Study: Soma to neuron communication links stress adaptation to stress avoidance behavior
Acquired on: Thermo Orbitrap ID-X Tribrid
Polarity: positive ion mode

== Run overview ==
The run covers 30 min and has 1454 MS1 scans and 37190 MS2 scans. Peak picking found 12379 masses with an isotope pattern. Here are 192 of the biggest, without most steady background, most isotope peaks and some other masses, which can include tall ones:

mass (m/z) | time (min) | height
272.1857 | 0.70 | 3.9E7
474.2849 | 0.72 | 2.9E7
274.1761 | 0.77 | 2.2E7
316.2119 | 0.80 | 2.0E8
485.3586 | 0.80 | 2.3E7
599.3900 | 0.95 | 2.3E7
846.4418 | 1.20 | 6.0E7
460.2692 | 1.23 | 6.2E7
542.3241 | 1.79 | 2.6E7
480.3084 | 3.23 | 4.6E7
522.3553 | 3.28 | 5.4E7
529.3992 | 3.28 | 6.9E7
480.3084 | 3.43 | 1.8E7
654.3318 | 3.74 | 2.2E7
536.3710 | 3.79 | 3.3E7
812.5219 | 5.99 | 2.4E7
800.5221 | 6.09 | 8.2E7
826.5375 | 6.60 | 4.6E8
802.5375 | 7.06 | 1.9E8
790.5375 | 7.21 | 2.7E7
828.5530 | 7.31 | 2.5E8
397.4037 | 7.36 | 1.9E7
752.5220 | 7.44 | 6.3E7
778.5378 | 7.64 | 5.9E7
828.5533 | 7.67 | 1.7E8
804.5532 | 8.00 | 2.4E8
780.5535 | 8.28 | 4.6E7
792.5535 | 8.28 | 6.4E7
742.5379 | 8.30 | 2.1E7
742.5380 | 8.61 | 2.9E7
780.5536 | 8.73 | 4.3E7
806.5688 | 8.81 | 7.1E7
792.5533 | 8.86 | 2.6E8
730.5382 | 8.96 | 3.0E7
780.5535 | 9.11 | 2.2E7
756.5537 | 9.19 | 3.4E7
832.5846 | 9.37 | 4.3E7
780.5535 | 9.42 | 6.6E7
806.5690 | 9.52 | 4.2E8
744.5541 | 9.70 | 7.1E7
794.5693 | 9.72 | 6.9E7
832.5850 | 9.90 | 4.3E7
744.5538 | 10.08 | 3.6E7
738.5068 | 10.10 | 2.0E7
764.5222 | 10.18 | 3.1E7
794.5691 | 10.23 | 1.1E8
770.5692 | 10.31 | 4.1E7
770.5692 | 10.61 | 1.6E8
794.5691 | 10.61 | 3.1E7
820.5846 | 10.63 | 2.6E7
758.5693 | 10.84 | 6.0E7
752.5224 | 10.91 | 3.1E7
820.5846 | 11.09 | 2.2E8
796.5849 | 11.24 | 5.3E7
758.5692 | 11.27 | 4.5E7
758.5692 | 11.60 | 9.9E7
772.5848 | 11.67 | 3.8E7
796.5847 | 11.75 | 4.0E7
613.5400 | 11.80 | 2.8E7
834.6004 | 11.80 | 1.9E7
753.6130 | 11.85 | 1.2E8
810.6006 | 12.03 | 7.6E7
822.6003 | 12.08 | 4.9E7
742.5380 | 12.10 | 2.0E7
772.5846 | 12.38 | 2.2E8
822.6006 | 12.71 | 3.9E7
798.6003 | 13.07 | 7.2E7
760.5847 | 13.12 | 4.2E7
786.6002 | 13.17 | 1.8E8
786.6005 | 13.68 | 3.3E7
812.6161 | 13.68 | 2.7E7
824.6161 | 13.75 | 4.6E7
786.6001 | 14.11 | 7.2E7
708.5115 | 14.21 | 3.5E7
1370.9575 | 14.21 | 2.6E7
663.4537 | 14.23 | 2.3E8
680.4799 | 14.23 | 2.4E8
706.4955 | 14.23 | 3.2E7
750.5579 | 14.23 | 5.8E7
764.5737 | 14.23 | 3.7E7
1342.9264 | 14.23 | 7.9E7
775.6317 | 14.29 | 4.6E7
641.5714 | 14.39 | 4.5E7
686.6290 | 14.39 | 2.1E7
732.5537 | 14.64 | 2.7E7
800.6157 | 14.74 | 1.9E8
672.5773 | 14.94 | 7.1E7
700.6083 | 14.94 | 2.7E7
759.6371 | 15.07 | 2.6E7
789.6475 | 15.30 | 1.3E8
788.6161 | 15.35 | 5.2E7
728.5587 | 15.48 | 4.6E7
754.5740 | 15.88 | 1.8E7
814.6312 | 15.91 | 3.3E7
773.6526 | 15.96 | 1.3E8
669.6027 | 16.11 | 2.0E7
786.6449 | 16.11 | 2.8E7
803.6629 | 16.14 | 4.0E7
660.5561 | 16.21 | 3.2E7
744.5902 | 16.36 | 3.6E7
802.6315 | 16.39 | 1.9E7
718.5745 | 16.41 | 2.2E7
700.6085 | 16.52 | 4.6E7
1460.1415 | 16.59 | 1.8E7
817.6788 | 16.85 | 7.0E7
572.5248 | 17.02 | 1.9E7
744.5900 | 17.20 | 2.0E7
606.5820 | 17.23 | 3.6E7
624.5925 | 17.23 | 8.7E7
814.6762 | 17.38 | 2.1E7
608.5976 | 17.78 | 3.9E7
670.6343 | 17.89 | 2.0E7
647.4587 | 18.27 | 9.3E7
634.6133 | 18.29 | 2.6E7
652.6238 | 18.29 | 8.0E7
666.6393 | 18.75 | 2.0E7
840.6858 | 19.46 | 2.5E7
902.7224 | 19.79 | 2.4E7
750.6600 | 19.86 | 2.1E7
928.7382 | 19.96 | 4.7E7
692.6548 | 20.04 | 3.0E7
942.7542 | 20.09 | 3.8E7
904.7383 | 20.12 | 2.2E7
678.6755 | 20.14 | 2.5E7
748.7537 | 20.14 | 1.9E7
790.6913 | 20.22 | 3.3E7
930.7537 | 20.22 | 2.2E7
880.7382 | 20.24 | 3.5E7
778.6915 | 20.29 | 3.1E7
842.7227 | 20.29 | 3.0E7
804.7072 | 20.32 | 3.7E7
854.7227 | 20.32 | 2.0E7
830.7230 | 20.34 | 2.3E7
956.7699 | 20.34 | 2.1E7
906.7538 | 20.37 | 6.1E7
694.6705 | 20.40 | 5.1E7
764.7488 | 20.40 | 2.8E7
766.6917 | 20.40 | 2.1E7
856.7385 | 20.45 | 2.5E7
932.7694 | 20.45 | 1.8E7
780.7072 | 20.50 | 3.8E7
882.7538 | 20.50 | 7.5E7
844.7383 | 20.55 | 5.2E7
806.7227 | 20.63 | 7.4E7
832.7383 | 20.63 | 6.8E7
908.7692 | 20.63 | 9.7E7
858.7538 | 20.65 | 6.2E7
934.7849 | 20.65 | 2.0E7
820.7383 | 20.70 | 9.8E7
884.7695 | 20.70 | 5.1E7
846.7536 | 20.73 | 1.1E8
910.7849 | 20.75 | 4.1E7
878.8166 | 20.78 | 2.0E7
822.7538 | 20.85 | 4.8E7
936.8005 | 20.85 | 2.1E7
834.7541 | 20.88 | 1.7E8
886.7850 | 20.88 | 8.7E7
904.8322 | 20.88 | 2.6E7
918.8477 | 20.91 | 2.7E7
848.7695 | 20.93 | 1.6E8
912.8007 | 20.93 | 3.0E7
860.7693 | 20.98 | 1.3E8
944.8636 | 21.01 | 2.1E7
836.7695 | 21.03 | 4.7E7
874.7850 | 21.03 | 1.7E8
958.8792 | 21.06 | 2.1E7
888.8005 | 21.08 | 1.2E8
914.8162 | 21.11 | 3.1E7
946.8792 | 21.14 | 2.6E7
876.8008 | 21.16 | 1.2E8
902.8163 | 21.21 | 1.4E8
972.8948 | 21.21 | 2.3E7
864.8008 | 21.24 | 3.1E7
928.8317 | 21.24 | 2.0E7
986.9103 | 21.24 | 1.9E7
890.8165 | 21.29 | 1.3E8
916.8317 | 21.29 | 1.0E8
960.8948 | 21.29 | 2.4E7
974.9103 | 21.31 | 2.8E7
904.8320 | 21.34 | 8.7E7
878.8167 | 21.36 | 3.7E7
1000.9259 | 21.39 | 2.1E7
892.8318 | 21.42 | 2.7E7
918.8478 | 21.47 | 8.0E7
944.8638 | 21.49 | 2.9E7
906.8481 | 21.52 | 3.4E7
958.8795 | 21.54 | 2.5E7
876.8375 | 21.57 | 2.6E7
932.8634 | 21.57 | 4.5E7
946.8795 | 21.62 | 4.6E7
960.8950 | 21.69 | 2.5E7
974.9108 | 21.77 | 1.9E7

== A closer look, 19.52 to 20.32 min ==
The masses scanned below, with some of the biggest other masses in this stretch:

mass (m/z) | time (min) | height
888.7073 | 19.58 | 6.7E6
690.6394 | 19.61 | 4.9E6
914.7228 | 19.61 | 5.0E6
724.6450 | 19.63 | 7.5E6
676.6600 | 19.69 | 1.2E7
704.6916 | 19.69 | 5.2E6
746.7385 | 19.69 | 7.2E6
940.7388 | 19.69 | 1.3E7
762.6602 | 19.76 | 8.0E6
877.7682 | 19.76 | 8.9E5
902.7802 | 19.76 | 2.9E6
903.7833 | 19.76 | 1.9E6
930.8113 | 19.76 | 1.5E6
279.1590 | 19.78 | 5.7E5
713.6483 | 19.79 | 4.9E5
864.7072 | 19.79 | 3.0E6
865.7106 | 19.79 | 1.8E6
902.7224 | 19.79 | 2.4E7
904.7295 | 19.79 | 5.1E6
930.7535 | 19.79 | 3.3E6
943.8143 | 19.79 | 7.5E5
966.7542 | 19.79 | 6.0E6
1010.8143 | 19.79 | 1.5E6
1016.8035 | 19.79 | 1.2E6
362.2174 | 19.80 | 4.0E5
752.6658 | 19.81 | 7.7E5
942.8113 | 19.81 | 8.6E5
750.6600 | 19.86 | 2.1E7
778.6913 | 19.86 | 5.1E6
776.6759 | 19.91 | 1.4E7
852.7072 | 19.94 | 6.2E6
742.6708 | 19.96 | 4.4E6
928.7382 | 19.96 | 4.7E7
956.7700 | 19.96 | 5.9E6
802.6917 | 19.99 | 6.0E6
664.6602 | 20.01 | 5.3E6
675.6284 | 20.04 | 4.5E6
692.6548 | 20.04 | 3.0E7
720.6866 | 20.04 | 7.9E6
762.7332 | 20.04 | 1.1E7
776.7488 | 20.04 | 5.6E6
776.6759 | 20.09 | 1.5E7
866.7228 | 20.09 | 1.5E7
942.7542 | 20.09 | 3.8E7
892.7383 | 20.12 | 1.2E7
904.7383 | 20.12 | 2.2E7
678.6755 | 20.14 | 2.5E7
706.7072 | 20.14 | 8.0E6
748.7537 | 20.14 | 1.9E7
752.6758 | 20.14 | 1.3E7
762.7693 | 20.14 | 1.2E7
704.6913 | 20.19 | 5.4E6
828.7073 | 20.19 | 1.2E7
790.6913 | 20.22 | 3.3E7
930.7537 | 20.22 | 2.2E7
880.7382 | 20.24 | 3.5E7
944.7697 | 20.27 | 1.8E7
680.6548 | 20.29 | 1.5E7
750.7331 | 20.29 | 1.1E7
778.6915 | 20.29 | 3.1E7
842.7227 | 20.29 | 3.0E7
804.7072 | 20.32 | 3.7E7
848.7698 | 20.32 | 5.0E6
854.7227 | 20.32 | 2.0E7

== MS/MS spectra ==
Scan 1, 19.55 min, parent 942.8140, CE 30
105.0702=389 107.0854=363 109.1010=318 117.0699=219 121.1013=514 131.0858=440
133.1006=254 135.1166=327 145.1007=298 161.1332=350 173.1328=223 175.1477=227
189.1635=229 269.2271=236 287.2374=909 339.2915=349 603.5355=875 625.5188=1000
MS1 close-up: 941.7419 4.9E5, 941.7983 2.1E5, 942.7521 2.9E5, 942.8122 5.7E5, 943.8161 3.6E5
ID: Ion formula C59H108NO7+; adduct and structure open.
Assigned peaks: m/z 105.0702 C8H9+; m/z 107.0854 C8H11+; m/z 109.1010 C8H13+; m/z 117.0699 C9H9+; m/z 121.1013 C9H13+; m/z 131.0858 C10H11+; m/z 133.1006 C10H13+; m/z 135.1166 C10H15+; m/z 145.1007 C11H13+; m/z 161.1332 C12H17+; m/z 173.1328 C13H17+; m/z 175.1477 C13H19+; m/z 189.1635 C14H21+; m/z 287.2374 C20H31O+; m/z 339.2915 C24H37N+•; m/z 625.5188 C41H69O4+

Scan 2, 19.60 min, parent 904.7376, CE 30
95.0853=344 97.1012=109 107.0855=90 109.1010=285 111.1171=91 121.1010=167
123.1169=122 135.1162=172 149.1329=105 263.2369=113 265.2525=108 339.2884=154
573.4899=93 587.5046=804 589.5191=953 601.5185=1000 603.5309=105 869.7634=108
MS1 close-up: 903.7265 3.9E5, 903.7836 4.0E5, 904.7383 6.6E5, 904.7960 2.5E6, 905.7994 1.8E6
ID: Ion formula probably C58H98NO6+. A better scan would help confirm this. The spectrum may be mixed.
Assigned peaks: m/z 95.0853 C7H11+; m/z 97.1012 C7H13+; m/z 107.0855 C8H11+; m/z 109.1010 C8H13+; m/z 111.1171 C8H15+; m/z 121.1010 C9H13+; m/z 123.1169 C9H15+; m/z 135.1162 C10H15+; m/z 149.1329 C11H17+; m/z 263.2369 C18H31O+; m/z 265.2525 C18H33O+; m/z 339.2884 C21H39O3+; m/z 587.5046 C41H65NO+•; m/z 589.5191 C38H69O4+; m/z 601.5185 C39H69O4+

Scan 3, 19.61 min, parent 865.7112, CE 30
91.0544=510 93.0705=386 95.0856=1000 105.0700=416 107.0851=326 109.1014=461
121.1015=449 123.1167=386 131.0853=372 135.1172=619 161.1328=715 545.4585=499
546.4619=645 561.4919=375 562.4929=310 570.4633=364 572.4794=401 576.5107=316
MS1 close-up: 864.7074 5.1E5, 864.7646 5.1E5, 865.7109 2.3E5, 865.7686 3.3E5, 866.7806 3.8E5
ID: Ion formula C55H94NO6+; adduct and structure open. Class: Glycerolipids. What was isolated is the M+1 isotope of that ion. The spectrum may be mixed.

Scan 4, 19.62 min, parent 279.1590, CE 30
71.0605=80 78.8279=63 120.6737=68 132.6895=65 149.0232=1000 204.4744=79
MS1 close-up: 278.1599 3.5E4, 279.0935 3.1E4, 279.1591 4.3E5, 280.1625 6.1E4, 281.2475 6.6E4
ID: Ion formula C16H23O4+; adduct and structure open. Class: Benzene and substituted derivatives. A better scan would help confirm this.
Assigned peaks: m/z 149.0232 C8H5O3+
Possible structures for C16H22O4 [M+H]+ (probability): Dibutyl phthalate, CCCCOC(=O)c1ccccc1C(=O)OCCCC (0.23); Diisobutyl phthalate, CC(C)COC(=O)c1ccccc1C(=O)OCC(C)C (0.05); Octyl hydrogen phthalate, CCCCCCCCOC(=O)c1ccccc1C(=O)O (0.05); something else (0.67)

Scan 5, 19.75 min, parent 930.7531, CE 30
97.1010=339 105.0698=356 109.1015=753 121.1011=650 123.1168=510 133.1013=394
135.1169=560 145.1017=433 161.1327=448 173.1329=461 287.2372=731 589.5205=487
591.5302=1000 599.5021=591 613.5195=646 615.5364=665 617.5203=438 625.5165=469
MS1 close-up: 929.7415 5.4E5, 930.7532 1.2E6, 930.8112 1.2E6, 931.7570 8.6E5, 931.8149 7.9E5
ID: Ion formula probably C60H100NO6+. Class: Glycerolipids. A better scan would help confirm this. The spectrum may be mixed.
Assigned peaks: m/z 97.1010 C7H13+; m/z 105.0698 C8H9+; m/z 109.1015 C8H13+; m/z 121.1011 C9H13+; m/z 123.1168 C9H15+; m/z 133.1013 C10H13+; m/z 135.1169 C10H15+; m/z 145.1017 C11H13+; m/z 161.1327 C12H17+; m/z 173.1329 C13H17+; m/z 287.2372 C20H31O+; m/z 589.5205 C41H67NO+•; m/z 599.5021 C39H67O4+; m/z 613.5195 C40H69O4+; m/z 615.5364 C43H69NO+•; m/z 625.5165 C41H69O4+

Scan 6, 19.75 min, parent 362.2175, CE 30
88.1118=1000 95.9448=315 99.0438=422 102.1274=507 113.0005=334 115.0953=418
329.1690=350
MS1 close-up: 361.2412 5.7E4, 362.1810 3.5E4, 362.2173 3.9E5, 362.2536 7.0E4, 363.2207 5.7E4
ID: Ion formula probably C17H32NO7+. A better scan would help confirm this.
Assigned peaks: m/z 99.0438 C5H7O2+

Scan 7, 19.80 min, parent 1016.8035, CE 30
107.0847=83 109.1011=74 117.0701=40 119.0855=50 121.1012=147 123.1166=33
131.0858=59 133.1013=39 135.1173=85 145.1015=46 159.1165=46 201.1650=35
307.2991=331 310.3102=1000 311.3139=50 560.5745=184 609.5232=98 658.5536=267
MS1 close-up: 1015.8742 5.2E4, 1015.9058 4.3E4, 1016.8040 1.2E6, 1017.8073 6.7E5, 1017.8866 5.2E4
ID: Ion formula probably C61H111NO8P+.
Assigned peaks: m/z 107.0847 C8H11+; m/z 109.1011 C8H13+; m/z 119.0855 C9H11+; m/z 121.1012 C9H13+; m/z 131.0858 C10H11+; m/z 135.1173 C10H15+; m/z 145.1015 C11H13+; m/z 159.1165 C12H15+; m/z 307.2991 C21H39O+; m/z 310.3102 C20H40NO+; m/z 560.5745 C38H74NO+; m/z 609.5232 C41H69O3+; m/z 658.5536 C38H77NO5P+
Possible structures for C61H110NO8P [M+H]+ (probability): CCC=CCC=CCC=CCC=CCC=CCCCC(=O)OC(COCCCCCCCCCCCCC=CCCCC)COP(=O)(O)OCCNC(=O)CCCCCCCCCCCCCCCCC (0.17); CCC=CCC=CCC=CCC=CCC=CCC=CCCC(=O)OC(COCCCCCCCCCCCCCCCC)COP(=O)(O)OCCNC(=O)CCCCCCCCCCCCCCCCC (0.04); something else (0.79)

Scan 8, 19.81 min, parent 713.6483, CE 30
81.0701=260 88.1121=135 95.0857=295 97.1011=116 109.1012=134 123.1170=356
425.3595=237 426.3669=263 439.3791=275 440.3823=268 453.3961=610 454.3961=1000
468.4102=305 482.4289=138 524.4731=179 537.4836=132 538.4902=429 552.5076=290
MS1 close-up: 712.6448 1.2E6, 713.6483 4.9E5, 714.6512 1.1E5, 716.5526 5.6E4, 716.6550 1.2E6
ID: Ion formula C43H86NO6+; adduct and structure open. What was isolated is the M+1 isotope of that ion.

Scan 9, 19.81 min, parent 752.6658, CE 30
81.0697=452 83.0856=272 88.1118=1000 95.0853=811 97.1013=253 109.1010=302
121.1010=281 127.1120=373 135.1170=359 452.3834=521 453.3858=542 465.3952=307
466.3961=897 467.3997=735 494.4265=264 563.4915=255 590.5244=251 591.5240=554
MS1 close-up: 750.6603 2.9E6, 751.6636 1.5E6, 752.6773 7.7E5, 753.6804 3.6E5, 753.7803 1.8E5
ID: Fragments with one fitting formula: 135.1170 C10H15+, 121.1010 C9H13+, 109.1010 C8H13+, 97.1013 C7H13+, 95.0853 C7H11+, 88.1118 C5H14N+, 83.0856 C6H11+, 81.0697 C6H9+.

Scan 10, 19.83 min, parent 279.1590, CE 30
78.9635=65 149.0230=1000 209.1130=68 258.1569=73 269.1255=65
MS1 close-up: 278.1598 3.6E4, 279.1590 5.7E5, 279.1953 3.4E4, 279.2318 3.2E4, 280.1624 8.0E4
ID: Ion formula C16H23O4+; adduct and structure open.
Assigned peaks: m/z 149.0230 C8H5O3+
Possible structures for C16H22O4 [M+H]+ (probability): Dibutyl phthalate, CCCCOC(=O)c1ccccc1C(=O)OCCCC (0.26); Diisobutyl phthalate, CC(C)COC(=O)c1ccccc1C(=O)OCC(C)C (0.04); Octyl hydrogen phthalate, CCCCCCCCOC(=O)c1ccccc1C(=O)O (0.04); something else (0.66)

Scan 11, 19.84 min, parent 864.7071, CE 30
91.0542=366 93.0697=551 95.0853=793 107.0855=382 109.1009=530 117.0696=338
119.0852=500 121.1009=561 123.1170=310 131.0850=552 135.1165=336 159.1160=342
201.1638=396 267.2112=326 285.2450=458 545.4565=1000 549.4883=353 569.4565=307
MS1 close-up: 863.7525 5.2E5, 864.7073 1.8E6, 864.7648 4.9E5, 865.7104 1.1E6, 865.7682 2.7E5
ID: Ion formula C55H94NO6+; adduct and structure open.
Assigned peaks: m/z 91.0542 C7H7+; m/z 93.0697 C7H9+; m/z 95.0853 C7H11+; m/z 107.0855 C8H11+; m/z 109.1009 C8H13+; m/z 117.0696 C9H9+; m/z 119.0852 C9H11+; m/z 121.1009 C9H13+; m/z 123.1170 C9H15+; m/z 131.0850 C10H11+; m/z 135.1165 C10H15+; m/z 159.1160 C12H15+; m/z 201.1638 C15H21+; m/z 267.2112 C20H27+; m/z 285.2450 C20H31N+•; m/z 545.4565 C35H61O4+; m/z 549.4883 C35H65O4+; m/z 569.4565 C37H61O4+

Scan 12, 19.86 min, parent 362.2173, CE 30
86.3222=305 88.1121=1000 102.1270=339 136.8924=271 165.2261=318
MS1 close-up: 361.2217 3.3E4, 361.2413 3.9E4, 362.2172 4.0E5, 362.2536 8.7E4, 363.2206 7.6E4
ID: Ion formula probably C17H32NO7+.
Assigned peaks: m/z 88.1121 C5H14N+; m/z 102.1270 C6H16N+

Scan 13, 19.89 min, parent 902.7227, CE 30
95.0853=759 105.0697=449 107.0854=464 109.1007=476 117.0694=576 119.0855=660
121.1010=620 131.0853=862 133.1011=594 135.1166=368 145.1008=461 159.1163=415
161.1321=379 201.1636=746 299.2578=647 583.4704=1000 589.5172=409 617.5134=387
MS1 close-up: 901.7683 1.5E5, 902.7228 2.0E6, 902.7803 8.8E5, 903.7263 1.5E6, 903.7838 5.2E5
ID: Likely formula C58H92O6 ([M+NH4]+, ion C58H96NO6+).
Assigned peaks: m/z 95.0853 C7H11+; m/z 105.0697 C8H9+; m/z 107.0854 C8H11+; m/z 109.1007 C8H13+; m/z 117.0694 C9H9+; m/z 119.0855 C9H11+; m/z 121.1010 C9H13+; m/z 131.0853 C10H11+; m/z 133.1011 C10H13+; m/z 135.1166 C10H15+; m/z 145.1008 C11H13+; m/z 159.1163 C12H15+; m/z 161.1321 C12H17+; m/z 201.1636 C15H21+; m/z 299.2578 C18H35O3+; m/z 583.4704 C38H63O4+; m/z 589.5172 C38H69O4+; m/z 617.5134 C39H69O5+

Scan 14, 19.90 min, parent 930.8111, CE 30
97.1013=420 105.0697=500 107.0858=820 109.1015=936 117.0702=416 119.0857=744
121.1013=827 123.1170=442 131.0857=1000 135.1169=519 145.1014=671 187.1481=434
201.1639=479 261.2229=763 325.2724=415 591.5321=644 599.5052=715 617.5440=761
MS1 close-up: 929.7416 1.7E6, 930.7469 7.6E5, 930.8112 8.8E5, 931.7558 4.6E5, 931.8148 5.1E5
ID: Ion formula C58H108NO7+; adduct and structure open. A better scan would help confirm this.
Assigned peaks: m/z 97.1013 C7H13+; m/z 105.0697 C8H9+; m/z 107.0858 C8H11+; m/z 109.1015 C8H13+; m/z 117.0702 C9H9+; m/z 119.0857 C9H11+; m/z 121.1013 C9H13+; m/z 123.1170 C9H15+; m/z 131.0857 C10H11+; m/z 135.1169 C10H15+; m/z 145.1014 C11H13+; m/z 187.1481 C14H19+; m/z 201.1639 C15H21+; m/z 325.2724 C20H37O3+; m/z 591.5321 C38H71O4+

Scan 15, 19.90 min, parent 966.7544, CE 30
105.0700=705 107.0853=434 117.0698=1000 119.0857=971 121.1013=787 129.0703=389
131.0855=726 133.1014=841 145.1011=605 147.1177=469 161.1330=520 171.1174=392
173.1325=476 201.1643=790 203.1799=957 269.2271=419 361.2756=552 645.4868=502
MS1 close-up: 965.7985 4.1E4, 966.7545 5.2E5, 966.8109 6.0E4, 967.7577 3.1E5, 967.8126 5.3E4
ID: Ion formula probably C63H100NO6+. A better scan would help confirm this.
Assigned peaks: m/z 105.0700 C8H9+; m/z 107.0853 C8H11+; m/z 117.0698 C9H9+; m/z 119.0857 C9H11+; m/z 121.1013 C9H13+; m/z 129.0703 C10H9+; m/z 131.0855 C10H11+; m/z 133.1014 C10H13+; m/z 145.1011 C11H13+; m/z 161.1330 C12H17+; m/z 171.1174 C13H15+; m/z 173.1325 C13H17+; m/z 201.1643 C15H21+; m/z 203.1799 C15H23+; m/z 361.2756 C26H35N+•; m/z 645.4868 C43H65O4+

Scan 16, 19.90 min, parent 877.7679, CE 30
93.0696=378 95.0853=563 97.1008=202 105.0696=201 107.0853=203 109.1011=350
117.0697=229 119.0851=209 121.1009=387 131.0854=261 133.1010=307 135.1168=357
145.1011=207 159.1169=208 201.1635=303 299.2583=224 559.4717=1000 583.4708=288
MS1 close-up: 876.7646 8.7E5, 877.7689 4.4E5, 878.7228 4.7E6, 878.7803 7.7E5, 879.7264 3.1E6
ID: Ion formula probably C54H102NO7+.

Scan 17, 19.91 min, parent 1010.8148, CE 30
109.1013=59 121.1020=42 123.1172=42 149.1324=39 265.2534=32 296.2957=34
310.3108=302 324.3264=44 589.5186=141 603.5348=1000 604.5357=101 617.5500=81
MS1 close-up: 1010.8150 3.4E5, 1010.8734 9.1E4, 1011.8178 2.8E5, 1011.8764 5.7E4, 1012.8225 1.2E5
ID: Likely formula C59H112NO9P ([M+H]+, ion C59H113NO9P+). Class: Glycerophospholipids.
Assigned peaks: m/z 109.1013 C8H13+; m/z 121.1020 C9H13+; m/z 123.1172 C9H15+; m/z 310.3108 C20H40NO+; m/z 324.3264 C21H42NO+; m/z 589.5186 C38H69O4+; m/z 603.5348 C39H71O4+; m/z 617.5500 C40H73O4+
Possible structures for C59H112NO9P [M+H]+ (probability): CCCCCCCCC=CCCCCCCCC(=O)OCC(COP(=O)(O)OCCNC(=O)CCCCCCCCCCCCCCCCC)OC(=O)CCCCCCCC=CCCCCCCCC (0.44); something else (0.56)

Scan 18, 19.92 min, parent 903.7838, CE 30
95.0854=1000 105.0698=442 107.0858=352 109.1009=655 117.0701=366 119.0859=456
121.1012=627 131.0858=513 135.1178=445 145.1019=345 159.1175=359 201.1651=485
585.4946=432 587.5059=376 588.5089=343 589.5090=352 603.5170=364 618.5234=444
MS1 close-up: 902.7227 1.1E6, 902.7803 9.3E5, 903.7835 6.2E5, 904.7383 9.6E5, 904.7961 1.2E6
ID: Ion formula C56H104NO7+; adduct and structure open. Class: Glycerolipids. What was isolated is the M+1 isotope of that ion. The spectrum may be mixed.

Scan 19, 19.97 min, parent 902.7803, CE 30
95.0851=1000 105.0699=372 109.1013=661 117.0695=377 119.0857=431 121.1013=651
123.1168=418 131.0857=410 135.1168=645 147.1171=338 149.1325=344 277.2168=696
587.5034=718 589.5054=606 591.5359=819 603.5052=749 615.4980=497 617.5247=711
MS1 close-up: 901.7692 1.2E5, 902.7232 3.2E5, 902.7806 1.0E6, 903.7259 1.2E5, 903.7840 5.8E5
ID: Level 4: C56H104NO7+.
Assigned peaks: m/z 95.0851 C7H11+; m/z 105.0699 C8H9+; m/z 109.1013 C8H13+; m/z 117.0695 C9H9+; m/z 119.0857 C9H11+; m/z 121.1013 C9H13+; m/z 123.1168 C9H15+; m/z 131.0857 C10H11+; m/z 135.1168 C10H15+; m/z 147.1171 C11H15+; m/z 149.1325 C11H17+; m/z 587.5034 C38H67O4+; m/z 589.5054 C37H67NO4+•; m/z 615.4980 C39H67O5+

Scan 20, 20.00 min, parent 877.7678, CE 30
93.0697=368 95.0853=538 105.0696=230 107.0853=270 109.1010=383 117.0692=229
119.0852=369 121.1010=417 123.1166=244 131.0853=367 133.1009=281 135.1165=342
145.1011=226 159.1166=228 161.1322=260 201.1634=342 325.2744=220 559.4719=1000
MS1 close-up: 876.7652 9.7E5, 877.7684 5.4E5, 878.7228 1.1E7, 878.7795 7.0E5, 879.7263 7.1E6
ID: Ion formula probably C54H102NO7+.

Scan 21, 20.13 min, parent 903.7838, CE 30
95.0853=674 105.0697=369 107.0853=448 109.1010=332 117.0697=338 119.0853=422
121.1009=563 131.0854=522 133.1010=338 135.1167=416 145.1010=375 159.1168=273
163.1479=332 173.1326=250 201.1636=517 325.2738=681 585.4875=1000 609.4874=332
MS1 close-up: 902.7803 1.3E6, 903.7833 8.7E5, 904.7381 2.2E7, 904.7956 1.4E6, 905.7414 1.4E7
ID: Ion formula probably C56H104NO7+.

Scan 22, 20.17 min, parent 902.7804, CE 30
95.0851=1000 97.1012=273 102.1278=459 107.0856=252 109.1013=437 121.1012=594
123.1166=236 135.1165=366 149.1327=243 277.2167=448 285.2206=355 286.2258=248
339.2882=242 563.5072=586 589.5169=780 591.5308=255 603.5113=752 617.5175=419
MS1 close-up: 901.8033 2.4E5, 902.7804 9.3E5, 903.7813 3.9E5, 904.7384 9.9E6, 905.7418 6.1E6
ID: Ion formula C56H104NO7+; adduct and structure open.
Assigned peaks: m/z 95.0851 C7H11+; m/z 97.1012 C7H13+; m/z 107.0856 C8H11+; m/z 109.1013 C8H13+; m/z 121.1012 C9H13+; m/z 123.1166 C9H15+; m/z 135.1165 C10H15+; m/z 149.1327 C11H17+; m/z 285.2206 C20H29O+; m/z 339.2882 C21H39O3+; m/z 589.5169 C38H69O4+

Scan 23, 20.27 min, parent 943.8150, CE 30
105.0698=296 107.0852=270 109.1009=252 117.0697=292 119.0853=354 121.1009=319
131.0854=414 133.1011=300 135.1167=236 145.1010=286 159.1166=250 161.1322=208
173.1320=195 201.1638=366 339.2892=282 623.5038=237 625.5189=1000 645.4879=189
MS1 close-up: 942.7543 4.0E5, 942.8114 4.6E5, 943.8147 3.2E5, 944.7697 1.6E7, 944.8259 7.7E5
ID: Fragments with one fitting formula: 173.1320 C13H17+, 161.1322 C12H17+, 159.1166 C12H15+, 145.1010 C11H13+, 135.1167 C10H15+, 133.1011 C10H13+, 131.0854 C10H11+, 121.1009 C9H13+, 119.0853 C9H11+, 117.0697 C9H9+, 109.1009 C8H13+, 107.0852 C8H11+, 105.0698 C8H9+.

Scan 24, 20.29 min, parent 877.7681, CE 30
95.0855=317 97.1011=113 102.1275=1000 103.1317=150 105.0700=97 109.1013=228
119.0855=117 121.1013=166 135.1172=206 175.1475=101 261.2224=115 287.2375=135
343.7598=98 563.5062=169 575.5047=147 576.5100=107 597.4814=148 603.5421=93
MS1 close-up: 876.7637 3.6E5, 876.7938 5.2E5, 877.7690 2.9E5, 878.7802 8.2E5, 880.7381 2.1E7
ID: Fragments with one fitting formula: 121.1013 C9H13+, 119.0855 C9H11+, 109.1013 C8H13+, 105.0700 C8H9+, 102.1275 C6H16N+, 97.1011 C7H13+, 95.0855 C7H11+.

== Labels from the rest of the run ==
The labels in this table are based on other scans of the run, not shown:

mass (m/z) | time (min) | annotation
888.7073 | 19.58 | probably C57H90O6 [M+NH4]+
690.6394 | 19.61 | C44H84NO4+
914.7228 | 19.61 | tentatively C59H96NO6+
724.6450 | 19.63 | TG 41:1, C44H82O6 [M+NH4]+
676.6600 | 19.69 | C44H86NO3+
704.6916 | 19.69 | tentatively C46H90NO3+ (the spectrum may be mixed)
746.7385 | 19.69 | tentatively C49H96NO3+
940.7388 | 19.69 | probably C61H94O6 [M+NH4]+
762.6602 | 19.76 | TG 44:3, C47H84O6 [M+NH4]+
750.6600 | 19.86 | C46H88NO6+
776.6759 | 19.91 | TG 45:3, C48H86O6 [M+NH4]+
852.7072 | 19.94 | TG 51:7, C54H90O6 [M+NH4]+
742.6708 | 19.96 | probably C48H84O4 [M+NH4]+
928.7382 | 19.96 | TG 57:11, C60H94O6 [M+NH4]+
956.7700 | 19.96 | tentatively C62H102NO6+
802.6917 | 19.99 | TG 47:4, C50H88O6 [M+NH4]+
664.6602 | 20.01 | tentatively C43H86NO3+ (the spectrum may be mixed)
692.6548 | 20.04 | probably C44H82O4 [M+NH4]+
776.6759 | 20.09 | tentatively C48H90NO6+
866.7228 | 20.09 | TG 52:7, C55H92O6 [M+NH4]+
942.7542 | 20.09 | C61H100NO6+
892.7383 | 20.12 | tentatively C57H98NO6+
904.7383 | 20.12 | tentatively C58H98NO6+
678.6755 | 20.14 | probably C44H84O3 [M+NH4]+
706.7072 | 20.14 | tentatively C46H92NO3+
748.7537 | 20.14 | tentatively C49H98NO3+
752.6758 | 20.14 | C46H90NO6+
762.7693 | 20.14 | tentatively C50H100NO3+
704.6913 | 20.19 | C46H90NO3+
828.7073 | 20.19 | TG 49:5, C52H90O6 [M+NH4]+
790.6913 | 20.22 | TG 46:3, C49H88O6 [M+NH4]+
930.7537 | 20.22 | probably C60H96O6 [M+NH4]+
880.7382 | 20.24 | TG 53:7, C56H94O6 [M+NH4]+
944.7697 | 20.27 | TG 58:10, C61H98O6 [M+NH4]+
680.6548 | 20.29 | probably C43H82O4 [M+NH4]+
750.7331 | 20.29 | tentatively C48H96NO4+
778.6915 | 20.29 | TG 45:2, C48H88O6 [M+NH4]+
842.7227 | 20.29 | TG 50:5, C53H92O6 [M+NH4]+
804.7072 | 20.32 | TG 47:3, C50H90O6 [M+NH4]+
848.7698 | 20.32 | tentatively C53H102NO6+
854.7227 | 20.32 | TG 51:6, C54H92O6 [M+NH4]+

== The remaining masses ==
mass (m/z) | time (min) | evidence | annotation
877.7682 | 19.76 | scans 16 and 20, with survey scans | probably an isotope peak of 876.7648
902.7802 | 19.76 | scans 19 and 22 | C56H104NO7+
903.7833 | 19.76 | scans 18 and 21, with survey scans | probably an isotope peak of 902.7802
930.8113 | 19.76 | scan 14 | probably C58H108NO7+
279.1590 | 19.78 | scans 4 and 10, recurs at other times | probably C16H23O4+ (perhaps background, or a peak's tail)
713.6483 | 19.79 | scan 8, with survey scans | probably an isotope peak of 712.6447
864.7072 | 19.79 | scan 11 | C55H94NO6+
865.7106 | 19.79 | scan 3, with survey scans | probably an isotope peak of 864.7072
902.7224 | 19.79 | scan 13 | probably C58H92O6 [M+NH4]+
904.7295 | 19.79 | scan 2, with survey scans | probably an isotope peak of 902.7224, and not the ion that its scan alone suggests
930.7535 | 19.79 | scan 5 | tentatively C60H100NO6+ (the spectrum may be mixed)
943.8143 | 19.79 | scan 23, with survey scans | probably an isotope peak of 942.8113
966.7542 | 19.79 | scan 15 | tentatively C63H100NO6+
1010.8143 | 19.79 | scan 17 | probably C59H112NO9P [M+H]+
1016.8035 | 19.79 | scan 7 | tentatively C61H111NO8P+
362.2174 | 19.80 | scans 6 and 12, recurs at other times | tentatively C17H32NO7+ (perhaps background, or a peak's tail)
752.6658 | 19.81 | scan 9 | unknown
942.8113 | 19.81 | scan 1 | C59H108NO7+
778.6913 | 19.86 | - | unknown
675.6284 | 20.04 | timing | probably [M+H]+ of the molecule that gives 692.6548 (C44H82O4)
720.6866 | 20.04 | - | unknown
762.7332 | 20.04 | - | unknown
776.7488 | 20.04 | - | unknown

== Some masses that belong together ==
- At 20.04 min, 2 masses probably come from one molecule, C44H82O4: 692.6548 [M+NH4]+ and 675.6284 [M+H]+.